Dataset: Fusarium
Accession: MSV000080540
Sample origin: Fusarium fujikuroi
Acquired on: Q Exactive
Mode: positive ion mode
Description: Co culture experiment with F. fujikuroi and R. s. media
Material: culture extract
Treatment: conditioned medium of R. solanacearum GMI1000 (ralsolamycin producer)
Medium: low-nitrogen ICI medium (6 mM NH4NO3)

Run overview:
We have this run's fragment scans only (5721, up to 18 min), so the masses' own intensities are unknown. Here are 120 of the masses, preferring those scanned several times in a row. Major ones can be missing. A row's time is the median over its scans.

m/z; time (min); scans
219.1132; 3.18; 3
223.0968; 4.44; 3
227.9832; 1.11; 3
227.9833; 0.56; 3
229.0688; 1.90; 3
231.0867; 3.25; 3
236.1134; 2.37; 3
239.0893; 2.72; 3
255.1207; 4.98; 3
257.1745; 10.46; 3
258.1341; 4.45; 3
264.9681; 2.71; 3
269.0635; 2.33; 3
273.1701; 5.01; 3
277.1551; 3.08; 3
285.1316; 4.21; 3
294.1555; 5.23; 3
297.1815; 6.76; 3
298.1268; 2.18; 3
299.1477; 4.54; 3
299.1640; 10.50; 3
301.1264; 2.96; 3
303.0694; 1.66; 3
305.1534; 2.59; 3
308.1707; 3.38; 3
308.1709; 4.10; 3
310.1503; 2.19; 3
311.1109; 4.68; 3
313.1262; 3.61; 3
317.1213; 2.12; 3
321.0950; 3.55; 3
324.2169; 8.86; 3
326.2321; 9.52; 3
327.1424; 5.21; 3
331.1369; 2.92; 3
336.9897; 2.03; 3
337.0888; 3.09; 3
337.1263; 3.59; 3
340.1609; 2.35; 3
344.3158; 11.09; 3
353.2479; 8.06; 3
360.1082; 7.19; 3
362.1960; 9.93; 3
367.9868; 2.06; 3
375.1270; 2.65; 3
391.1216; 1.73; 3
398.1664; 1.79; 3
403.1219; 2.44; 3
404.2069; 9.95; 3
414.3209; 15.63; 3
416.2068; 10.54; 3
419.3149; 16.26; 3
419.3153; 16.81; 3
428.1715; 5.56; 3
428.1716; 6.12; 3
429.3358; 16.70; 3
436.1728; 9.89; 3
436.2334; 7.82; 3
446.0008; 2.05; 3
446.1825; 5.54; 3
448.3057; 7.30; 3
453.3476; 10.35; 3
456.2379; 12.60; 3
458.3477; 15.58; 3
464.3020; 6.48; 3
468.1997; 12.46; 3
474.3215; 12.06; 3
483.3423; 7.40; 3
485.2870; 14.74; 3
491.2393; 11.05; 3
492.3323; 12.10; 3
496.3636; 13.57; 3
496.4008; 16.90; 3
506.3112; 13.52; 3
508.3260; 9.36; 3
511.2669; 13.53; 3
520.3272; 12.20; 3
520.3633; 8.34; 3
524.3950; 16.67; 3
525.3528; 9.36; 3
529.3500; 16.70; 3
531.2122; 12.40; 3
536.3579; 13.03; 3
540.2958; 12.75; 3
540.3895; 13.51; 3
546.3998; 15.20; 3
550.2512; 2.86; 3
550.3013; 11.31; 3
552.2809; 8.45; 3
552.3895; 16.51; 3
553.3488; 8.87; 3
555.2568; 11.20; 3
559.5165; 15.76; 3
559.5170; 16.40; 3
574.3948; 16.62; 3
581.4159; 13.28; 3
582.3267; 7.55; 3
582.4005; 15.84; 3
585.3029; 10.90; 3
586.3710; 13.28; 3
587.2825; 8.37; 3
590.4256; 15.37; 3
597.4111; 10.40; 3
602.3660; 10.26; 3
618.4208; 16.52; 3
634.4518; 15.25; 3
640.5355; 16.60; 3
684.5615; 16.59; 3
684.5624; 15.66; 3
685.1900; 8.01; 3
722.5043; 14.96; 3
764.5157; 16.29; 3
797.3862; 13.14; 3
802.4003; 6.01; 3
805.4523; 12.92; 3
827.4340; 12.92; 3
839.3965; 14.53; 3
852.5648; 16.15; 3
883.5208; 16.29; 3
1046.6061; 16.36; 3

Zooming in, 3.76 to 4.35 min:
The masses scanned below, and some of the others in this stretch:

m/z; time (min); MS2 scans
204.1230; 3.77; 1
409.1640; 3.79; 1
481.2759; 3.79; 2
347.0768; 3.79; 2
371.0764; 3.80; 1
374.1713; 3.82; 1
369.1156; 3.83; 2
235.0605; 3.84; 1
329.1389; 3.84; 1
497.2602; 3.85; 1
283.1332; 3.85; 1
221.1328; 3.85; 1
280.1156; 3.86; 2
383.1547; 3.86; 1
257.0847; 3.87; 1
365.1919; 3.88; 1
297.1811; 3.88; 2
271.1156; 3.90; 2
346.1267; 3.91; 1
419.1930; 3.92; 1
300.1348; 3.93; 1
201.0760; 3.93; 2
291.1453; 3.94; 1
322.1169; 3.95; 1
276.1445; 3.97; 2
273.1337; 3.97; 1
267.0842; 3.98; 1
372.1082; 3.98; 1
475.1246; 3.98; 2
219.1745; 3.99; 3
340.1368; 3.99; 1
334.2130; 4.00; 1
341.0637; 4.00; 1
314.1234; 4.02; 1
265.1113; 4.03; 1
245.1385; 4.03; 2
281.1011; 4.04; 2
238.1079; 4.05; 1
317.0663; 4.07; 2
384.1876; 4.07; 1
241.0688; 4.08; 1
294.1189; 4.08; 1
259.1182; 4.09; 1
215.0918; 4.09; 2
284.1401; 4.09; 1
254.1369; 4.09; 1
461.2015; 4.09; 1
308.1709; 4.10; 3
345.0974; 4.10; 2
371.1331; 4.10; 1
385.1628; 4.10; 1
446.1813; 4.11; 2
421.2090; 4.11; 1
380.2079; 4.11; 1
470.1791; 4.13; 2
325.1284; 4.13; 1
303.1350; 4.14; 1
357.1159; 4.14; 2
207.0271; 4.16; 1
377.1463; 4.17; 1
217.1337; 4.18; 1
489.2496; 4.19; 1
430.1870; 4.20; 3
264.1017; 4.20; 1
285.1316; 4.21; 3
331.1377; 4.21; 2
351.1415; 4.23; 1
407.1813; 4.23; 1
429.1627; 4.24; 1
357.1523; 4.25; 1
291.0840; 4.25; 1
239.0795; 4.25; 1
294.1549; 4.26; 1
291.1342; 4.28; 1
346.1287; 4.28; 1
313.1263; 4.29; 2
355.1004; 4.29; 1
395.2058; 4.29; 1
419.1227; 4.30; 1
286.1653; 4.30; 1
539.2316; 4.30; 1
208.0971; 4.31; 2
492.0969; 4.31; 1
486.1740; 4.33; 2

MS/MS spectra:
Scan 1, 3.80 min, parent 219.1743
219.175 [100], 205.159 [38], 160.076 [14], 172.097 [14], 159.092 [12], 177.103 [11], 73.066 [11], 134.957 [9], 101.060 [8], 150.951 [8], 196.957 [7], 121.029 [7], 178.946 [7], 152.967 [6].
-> No formula scored well. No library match.

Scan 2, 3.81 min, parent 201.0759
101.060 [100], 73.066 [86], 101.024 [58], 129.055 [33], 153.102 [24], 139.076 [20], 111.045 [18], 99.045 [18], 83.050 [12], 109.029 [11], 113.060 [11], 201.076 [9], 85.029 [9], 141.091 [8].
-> Best ion formula, uncertain: C9H13O5+.
Assigned peaks:
73.066 C4H9O+ loss of C5H4O4
83.050 C5H7O+ loss of C4H6O4
85.029 C4H5O2+ loss of C5H8O3
99.045 C5H7O2+ loss of C4H6O3
101.024 C4H5O3+ loss of C5H8O2
101.060 C5H9O2+ loss of C4H4O3
109.029 C6H5O2+ loss of C3H8O3
111.045 C6H7O2+ loss of C3H6O3
113.060 C6H9O2+ loss of C3H4O3
129.055 C6H9O3+ loss of C3H4O2
139.076 C8H11O2+ loss of CH2O3
201.076 C9H13O5+ precursor

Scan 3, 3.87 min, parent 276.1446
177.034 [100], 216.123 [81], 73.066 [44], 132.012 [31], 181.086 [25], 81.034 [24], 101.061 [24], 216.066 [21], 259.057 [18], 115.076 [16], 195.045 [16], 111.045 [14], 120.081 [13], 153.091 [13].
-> Precursor loses C2H4O2 to 216.123, C8H13NO5 to 73.066. Low-mass fragments fit 115.076 C6H11O2+, 111.045 C6H7O2+, 101.061 C5H9O2+, 81.034 C5H5O+. No formula scored well. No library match.

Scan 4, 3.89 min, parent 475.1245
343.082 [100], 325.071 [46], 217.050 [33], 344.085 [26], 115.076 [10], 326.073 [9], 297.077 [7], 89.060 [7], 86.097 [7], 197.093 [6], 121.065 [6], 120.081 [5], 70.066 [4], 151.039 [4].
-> Low-mass fragments fit 121.065 C8H9O+, 120.081 C8H10N+, 115.076 C6H11O2+, 89.060 C4H9O2+, 86.097 C5H12N+. No formula scored well. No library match.

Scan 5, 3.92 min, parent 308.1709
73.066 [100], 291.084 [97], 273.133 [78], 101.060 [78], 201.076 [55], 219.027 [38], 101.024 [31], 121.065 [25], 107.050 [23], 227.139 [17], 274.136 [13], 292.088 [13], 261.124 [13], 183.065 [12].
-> Best ion formula, uncertain: C13H26NO7+.
Assigned peaks:
73.066 C4H9O+
101.024 C4H5O3+
101.060 C5H9O2+
107.050 C7H7O+
121.065 C8H9O+
273.133 C13H21O6+ loss of H2O + NH3

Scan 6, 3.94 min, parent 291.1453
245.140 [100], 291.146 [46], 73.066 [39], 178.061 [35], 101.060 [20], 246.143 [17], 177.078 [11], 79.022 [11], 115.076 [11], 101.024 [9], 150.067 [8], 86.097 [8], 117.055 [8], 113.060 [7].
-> Ion C14H19N4O3+; neutral C14H18N4O3, RDBE 8; structure open.
Assigned peaks:
73.066 C4H9O+
86.097 C5H12N+
101.024 C4H5O3+ loss of C10H14N4
101.060 C5H9O2+ loss of C9H10N4O
113.060 C6H9O2+ loss of C8H10N4O
115.076 C6H11O2+ loss of C8H8N4O
117.055 C5H9O3+ loss of C9H10N4
150.067 C7H8N3O+ loss of C7H11NO2
177.078 C8H9N4O+ loss of C6H10O2
178.061 C8H8N3O2+ loss of C6H11NO
245.140 C13H17N4O+ loss of CH2O2
291.146 C14H19N4O3+ precursor

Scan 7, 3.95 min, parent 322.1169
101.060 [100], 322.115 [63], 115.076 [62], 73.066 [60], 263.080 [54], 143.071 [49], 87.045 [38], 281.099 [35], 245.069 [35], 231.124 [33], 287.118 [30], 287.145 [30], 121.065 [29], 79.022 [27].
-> Low-mass fragments fit 143.071 C7H11O3+, 121.065 C8H9O+, 115.076 C6H11O2+, 101.060 C5H9O2+, 87.045 C4H7O2+, 73.066 C4H9O+. No formula scored well. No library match.

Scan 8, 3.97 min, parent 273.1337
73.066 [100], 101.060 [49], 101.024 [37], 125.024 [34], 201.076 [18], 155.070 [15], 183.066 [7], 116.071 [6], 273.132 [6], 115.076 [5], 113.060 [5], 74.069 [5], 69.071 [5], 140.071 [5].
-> Tentative formulas, best first: C13H21O6+, score 0.52. The first would be C13H20O6 as [M+H]+. Under C13H21O6+: assigned product ions: 201.076 C9H13O5+, 183.066 C9H11O4+, 155.070 C8H11O3+, 125.024 C6H5O3+, 115.076 C6H11O2+, 113.060 C6H9O2+, 101.060 C5H9O2+, 101.024 C4H5O3+, 73.066 C4H9O+, 69.071 C5H9+. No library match.

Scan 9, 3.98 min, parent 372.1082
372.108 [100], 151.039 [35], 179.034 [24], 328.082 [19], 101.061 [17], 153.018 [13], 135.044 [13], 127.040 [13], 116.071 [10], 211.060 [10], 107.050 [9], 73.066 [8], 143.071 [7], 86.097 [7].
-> Best ion formula, uncertain: C19H18NO7+.
Assigned peaks:
73.066 C4H9O+
101.061 C5H9O2+
107.050 C7H7O+
116.071 C5H10NO2+
127.040 C6H7O3+
135.044 C8H7O2+
143.071 C7H11O3+
151.039 C8H7O3+
153.018 C7H5O4+
179.034 C9H7O4+ loss of C10H11NO3
211.060 C10H11O5+ loss of C9H7NO2
328.082 C17H14NO6+ loss of C2H4O
372.108 C19H18NO7+ precursor

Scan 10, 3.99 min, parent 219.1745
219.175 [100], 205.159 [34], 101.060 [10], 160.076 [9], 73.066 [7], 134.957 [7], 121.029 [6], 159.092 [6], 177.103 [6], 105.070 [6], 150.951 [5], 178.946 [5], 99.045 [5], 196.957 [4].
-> Best ion formula, uncertain: C15H23O+.

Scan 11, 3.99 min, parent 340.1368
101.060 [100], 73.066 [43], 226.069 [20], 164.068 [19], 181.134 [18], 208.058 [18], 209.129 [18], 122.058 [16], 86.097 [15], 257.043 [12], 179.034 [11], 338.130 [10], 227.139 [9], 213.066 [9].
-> Low-mass fragments fit 101.060 C5H9O2+, 86.097 C5H12N+, 73.066 C4H9O+. Often a marker: 86.097 (leucine or isoleucine immonium); isomers are possible. Tentative formulas, best first: C14H23NNaO7+, score 0.08. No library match.

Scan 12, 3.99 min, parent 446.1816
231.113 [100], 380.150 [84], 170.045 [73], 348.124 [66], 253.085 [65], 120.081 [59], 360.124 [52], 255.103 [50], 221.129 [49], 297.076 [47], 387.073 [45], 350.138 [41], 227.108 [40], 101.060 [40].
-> Low-mass fragments fit 120.081 C8H10N+, 101.060 C5H9O2+. Often a marker: 120.081 (phenylalanine immonium); isomers are possible. No formula scored well. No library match.

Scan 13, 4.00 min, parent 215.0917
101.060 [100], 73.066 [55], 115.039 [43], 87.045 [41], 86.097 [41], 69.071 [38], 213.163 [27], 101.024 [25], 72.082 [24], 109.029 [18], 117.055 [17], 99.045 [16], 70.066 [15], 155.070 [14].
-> Precursor loses C2H4O2 to 155.070. Low-mass fragments fit 117.055 C5H9O3+, 115.039 C5H7O3+, 109.029 C6H5O2+, 101.060 C5H9O2+, 101.024 C4H5O3+, 99.045 C5H7O2+, 87.045 C4H7O2+, 73.066 C4H9O+. No formula scored well. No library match.

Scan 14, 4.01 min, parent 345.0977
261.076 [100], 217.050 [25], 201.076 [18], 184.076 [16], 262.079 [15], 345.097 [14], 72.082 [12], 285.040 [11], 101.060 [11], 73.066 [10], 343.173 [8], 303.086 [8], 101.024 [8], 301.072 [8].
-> Low-mass fragments fit 101.060 C5H9O2+, 101.024 C4H5O3+, 73.066 C4H9O+, 72.082 C4H10N+. No formula scored well. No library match.

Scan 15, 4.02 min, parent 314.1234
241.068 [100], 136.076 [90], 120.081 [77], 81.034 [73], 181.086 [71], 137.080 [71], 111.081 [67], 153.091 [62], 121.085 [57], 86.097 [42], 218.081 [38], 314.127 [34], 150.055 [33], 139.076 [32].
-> Low-mass fragments fit 136.076 C8H10NO+, 120.081 C8H10N+, 111.081 C7H11O+, 86.097 C5H12N+, 81.034 C5H5O+. Often a marker: 136.076 (tyrosine immonium), 120.081 (phenylalanine immonium), 86.097 (leucine or isoleucine immonium); isomers are possible. No formula scored well. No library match.

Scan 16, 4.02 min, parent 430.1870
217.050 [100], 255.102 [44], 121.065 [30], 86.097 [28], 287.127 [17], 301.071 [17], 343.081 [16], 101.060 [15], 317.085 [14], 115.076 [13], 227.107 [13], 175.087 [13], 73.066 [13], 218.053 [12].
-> Best ion formula, uncertain: C23H28NO7+. A better scan would help confirm this.
Assigned peaks:
73.066 C4H9O+
86.097 C5H12N+
101.060 C5H9O2+
115.076 C6H11O2+
121.065 C8H9O+
217.050 C12H9O4+
227.107 C15H15O2+
255.102 C16H15O3+ loss of C7H13NO4
287.127 C17H19O4+ loss of C6H9NO3
301.071 C16H13O6+ loss of C7H15NO
343.081 C18H15O7+ loss of C5H13N

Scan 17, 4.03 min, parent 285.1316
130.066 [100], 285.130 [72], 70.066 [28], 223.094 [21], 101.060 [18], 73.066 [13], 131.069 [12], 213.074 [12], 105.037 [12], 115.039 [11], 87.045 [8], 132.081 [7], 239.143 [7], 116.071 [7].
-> Low-mass fragments fit 132.081 C9H10N+, 130.066 C9H8N+, 116.071 C5H10NO2+, 115.039 C5H7O3+, 101.060 C5H9O2+, 87.045 C4H7O2+, 73.066 C4H9O+. Often a marker: 130.066 (indole methylene); isomers are possible. No formula scored well. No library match.

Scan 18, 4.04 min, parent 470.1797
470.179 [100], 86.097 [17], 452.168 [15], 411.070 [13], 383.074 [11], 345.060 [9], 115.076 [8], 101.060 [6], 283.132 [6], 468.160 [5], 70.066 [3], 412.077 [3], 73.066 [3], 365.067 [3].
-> Best ion formula, uncertain: C23H29NNaO8+. Another ion of the same compound would help confirm this.
Assigned peaks:
70.066 C4H8N+
73.066 C4H9O+
86.097 C5H12N+
101.060 C5H9O2+
115.076 C6H11O2+
283.132 C16H20NaO3+ loss of C7H9NO5
383.074 C18H16NaO8+ loss of C5H13N
452.168 C23H27NNaO7+ loss of H2O
470.179 C23H29NNaO8+ precursor

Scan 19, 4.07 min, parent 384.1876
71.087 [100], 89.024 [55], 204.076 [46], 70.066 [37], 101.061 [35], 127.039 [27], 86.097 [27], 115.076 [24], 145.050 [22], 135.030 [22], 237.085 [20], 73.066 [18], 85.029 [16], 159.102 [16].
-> Low-mass fragments fit 127.039 C6H7O3+, 115.076 C6H11O2+, 101.061 C5H9O2+, 89.024 C3H5O3+, 86.097 C5H12N+, 85.029 C4H5O2+, 73.066 C4H9O+. Often a marker: 86.097 (leucine or isoleucine immonium); isomers are possible. No formula scored well. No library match.

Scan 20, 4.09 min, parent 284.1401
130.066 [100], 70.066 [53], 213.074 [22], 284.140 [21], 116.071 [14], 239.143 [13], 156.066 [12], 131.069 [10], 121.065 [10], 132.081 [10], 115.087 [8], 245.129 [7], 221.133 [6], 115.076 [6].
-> Tentatively cyclo(L-Trp-L-Pro), O=C1NC(Cc2c[nH]c3ccccc23)C(=O)N2CCCC12 or a related isomer (C16H17N3O2, [M+H]+).
Assigned peaks:
70.066 C4H8N+
115.076 C6H11O2+ loss of C10H7N3
115.087 C5H11N2O+ loss of C11H7NO
116.071 C5H10NO2+ loss of C11H8N2
121.065 C8H9O+ loss of C8H9N3O
130.066 C9H8N+ loss of C7H10N2O2
132.081 C9H10N+ loss of C7H8N2O2
239.143 C15H17N3+•
245.129 C14H17N2O2+ loss of C2HN
284.140 C16H18N3O2+ precursor
Ranked candidates for C16H17N3O2 [M+H]+:
cyclo(L-Trp-L-Pro), O=C1NC(Cc2c[nH]c3ccccc23)C(=O)N2CCCC12, p=0.34
other, p=0.66

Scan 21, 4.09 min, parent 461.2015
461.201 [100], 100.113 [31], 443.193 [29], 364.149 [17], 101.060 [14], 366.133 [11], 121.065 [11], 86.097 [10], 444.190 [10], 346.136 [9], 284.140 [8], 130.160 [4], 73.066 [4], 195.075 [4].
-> Precursor loses H2O to 443.193. Low-mass fragments fit 130.160 C8H20N+, 121.065 C8H9O+, 101.060 C5H9O2+, 100.113 C6H14N+, 86.097 C5H12N+, 73.066 C4H9O+. Often a marker: 86.097 (leucine or isoleucine immonium); isomers are possible. No formula scored well. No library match.

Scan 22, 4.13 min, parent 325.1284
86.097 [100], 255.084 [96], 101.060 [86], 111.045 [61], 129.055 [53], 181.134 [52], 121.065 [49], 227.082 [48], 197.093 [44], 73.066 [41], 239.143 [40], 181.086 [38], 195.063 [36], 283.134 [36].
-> Low-mass fragments fit 129.055 C6H9O3+, 121.065 C8H9O+, 111.045 C6H7O2+, 101.060 C5H9O2+, 86.097 C5H12N+. Often a marker: 86.097 (leucine or isoleucine immonium); isomers are possible. No formula scored well. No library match.

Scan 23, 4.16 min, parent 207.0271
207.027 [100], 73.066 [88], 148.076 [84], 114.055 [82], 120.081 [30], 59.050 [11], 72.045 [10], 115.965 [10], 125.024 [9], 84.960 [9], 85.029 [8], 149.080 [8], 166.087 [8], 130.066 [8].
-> Precursor loses C3H9NO2 to 115.965. Low-mass fragments fit 125.024 C6H5O3+, 85.029 C4H5O2+, 72.045 C3H6NO+. No formula scored well. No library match.

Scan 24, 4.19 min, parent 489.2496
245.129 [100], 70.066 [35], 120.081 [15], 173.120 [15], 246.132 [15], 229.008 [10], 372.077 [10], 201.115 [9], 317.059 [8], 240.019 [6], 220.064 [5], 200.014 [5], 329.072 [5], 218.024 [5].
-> The ion is C28H33N4O4+. Likely class: Carboxylic acids and derivatives.
Assigned peaks:
70.066 C4H8N+
120.081 C8H10N+
173.120 C12H15N+•
201.115 C11H13N4+
245.129 C14H17N2O2+

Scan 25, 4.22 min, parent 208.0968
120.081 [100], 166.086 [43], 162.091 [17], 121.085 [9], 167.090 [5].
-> Putatively N-acetylphenylalanine (C11H13NO3, [M+H]+): CC(=O)NC(Cc1ccccc1)C(=O)O Stereochemistry is not determined.
Assigned peaks:
120.081 C8H10N+ phenylalanine immonium
162.091 C10H12NO+ loss of CH2O2
166.086 C9H12NO2+ loss of C2H2O

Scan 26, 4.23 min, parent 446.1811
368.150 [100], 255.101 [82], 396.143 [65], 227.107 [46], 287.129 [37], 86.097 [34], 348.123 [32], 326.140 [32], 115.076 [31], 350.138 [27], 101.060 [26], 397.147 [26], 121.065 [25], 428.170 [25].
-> C23H28NO8+; most likely C23H27NO8 as [M+H]+. No structure assigned.
Assigned peaks:
86.097 C5H12N+
101.060 C5H9O2+
115.076 C6H11O2+
121.065 C8H9O+
227.107 C15H15O2+
255.101 C16H15O3+ loss of C7H13NO5
287.129 C17H19O4+ loss of C6H9NO4
326.140 C19H20NO4+ loss of C4H8O4
348.123 C21H18NO4+
350.138 C21H20NO4+
368.150 C21H22NO5+ loss of C2H6O3
428.170 C23H26NO7+ loss of H2O

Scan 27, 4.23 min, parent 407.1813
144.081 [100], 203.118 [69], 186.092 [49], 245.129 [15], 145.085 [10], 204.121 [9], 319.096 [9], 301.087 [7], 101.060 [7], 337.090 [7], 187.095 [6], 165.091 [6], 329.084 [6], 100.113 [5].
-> Precursor loses C6H10O5 to 245.129. Low-mass fragments fit 144.081 C10H10N+, 101.060 C5H9O2+, 100.113 C6H14N+. No formula scored well. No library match.

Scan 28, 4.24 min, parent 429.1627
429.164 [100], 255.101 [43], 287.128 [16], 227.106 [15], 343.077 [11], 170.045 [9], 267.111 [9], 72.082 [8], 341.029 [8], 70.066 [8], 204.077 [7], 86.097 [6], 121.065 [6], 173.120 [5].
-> Precursor loses C6H10O5 to 267.111. Low-mass fragments fit 121.065 C8H9O+, 86.097 C5H12N+, 72.082 C4H10N+. No formula scored well. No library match.

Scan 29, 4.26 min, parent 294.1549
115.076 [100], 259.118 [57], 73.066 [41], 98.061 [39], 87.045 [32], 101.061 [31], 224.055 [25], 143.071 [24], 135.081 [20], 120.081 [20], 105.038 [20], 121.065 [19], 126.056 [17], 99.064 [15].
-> The ion is C12H24NO7+.
Assigned peaks:
73.066 C4H9O+
87.045 C4H7O2+
101.061 C5H9O2+ loss of C7H15NO5
115.076 C6H11O2+ loss of C6H13NO5
121.065 C8H9O+
135.081 C9H11O+
143.071 C7H11O3+ loss of C5H13NO4
259.118 C12H19O6+ loss of H2O + NH3

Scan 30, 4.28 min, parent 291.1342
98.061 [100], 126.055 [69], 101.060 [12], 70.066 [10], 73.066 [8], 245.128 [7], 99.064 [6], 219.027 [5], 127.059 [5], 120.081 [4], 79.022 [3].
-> C15H19N2O4+; most likely C15H18N2O4 as [M+H]+. No structure assigned.
Assigned peaks:
70.066 C4H8N+
73.066 C4H9O+
98.061 C5H8NO+ loss of C10H11NO3
101.060 C5H9O2+ loss of C10H10N2O2
126.055 C6H8NO2+ loss of C9H11NO2
245.128 C14H17N2O2+ loss of CH2O2
Ranked candidates for C15H18N2O4 [M+H]+:
O=CN1CCCC1C(=O)NC(Cc1ccccc1)C(=O)O (in silico), p=0.13
O=C(CN1CCCC1=O)NC(Cc1ccccc1)C(=O)O, p=0.05
other, p=0.82

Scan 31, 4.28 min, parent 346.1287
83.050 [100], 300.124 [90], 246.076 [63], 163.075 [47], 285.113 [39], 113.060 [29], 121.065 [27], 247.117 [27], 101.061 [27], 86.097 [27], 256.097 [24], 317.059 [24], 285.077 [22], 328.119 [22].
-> Best ion formula, uncertain: C18H20NO6+.
Assigned peaks:
83.050 C5H7O+
86.097 C5H12N+
101.061 C5H9O2+
113.060 C6H9O2+
121.065 C8H9O+
163.075 C10H11O2+ loss of C8H9NO4
246.076 C13H12NO4+ loss of C5H8O2
256.097 C15H14NO3+ loss of C3H6O3
285.077 C16H13O5+ loss of C2H7NO
285.113 C17H17O4+ loss of CH3NO2
300.124 C17H18NO4+ loss of CH2O2
328.119 C18H18NO5+ loss of H2O

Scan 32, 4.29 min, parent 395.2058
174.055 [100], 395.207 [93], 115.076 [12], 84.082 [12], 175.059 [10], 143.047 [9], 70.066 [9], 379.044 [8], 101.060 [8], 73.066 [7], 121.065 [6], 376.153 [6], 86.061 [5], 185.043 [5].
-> Low-mass fragments fit 121.065 C8H9O+, 115.076 C6H11O2+, 101.060 C5H9O2+, 86.061 C4H8NO+, 84.082 C5H10N+, 70.066 C4H8N+. No formula scored well. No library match.

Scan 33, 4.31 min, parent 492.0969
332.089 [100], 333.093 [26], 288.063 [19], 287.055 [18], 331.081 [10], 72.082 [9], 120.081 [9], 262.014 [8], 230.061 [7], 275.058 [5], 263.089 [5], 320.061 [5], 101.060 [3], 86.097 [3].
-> Low-mass fragments fit 120.081 C8H10N+, 72.082 C4H10N+. No formula scored well. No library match.

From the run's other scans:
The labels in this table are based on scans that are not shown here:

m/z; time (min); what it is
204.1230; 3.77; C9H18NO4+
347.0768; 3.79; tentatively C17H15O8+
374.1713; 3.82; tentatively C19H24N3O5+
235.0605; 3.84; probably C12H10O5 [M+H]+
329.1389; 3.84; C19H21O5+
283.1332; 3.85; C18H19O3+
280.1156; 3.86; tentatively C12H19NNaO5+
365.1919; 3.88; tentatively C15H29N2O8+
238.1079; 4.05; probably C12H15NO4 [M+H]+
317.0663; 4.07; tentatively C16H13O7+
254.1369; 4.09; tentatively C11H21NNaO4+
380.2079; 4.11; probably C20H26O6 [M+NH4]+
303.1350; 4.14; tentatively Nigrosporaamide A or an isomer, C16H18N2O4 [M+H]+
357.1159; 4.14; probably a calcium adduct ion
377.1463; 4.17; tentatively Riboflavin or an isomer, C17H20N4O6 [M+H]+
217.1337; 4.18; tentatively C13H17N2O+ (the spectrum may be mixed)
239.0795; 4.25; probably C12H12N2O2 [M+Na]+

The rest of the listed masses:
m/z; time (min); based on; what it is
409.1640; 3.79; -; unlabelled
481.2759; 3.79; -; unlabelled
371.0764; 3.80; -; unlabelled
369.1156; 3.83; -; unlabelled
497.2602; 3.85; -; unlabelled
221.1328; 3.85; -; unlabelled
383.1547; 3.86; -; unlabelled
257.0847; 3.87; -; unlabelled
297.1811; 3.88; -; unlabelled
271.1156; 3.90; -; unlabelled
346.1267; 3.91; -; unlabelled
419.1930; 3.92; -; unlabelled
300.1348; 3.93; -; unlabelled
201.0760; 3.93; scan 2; tentatively C9H13O5+
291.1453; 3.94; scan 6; C14H19N4O3+
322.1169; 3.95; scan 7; unlabelled
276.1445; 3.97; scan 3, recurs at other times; unlabelled (perhaps background, or a peak's tail)
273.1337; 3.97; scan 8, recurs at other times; unlabelled (perhaps background, or a peak's tail)
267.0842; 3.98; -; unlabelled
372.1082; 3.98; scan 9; tentatively C19H18NO7+
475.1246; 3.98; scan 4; unlabelled
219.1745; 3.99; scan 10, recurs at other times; tentatively C15H23O+ (perhaps background, or a peak's tail)
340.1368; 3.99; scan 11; unlabelled
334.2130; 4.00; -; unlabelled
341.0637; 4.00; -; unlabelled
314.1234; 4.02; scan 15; unlabelled
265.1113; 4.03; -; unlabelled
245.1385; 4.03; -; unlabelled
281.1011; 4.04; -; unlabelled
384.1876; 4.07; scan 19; unlabelled
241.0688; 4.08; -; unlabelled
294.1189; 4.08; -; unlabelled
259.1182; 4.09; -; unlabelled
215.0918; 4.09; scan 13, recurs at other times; unlabelled (perhaps background, or a peak's tail)
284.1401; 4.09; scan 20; tentatively cyclo(L-Trp-L-Pro) or an isomer, C16H17N3O2 [M+H]+
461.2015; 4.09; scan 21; unlabelled
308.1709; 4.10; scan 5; tentatively C13H26NO7+
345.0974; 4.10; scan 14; unlabelled
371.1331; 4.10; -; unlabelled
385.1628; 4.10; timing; probably [M+Na]+ of the molecule that gives 380.2079 (C20H26O6)
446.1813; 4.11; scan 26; probably C23H27NO8 [M+H]+
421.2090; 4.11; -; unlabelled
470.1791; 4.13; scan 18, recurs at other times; tentatively C23H29NNaO8+ (perhaps background, or a peak's tail)
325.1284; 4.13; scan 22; unlabelled
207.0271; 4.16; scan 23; unlabelled
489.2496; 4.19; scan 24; C28H33N4O4+
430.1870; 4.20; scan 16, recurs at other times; tentatively C23H28NO7+ (perhaps background, or a peak's tail)
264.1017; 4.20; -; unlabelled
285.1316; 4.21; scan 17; unlabelled
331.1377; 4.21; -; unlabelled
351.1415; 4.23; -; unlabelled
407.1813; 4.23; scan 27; unlabelled
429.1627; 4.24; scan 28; unlabelled
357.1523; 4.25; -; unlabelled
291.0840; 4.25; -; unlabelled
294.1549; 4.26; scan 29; C12H24NO7+
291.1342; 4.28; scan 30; probably C15H18N2O4 [M+H]+
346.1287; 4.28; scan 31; tentatively C18H20NO6+
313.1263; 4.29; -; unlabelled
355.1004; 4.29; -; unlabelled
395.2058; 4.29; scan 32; unlabelled
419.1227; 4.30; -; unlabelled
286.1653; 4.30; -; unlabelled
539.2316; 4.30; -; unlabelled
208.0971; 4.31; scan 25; putatively N-acetylphenylalanine, C11H13NO3 [M+H]+
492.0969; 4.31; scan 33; unlabelled
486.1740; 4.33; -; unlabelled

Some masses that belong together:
- At 4.11 min, 2 masses probably come from one molecule, C20H26O6: 380.2079 [M+NH4]+ and 385.1628 [M+Na]+.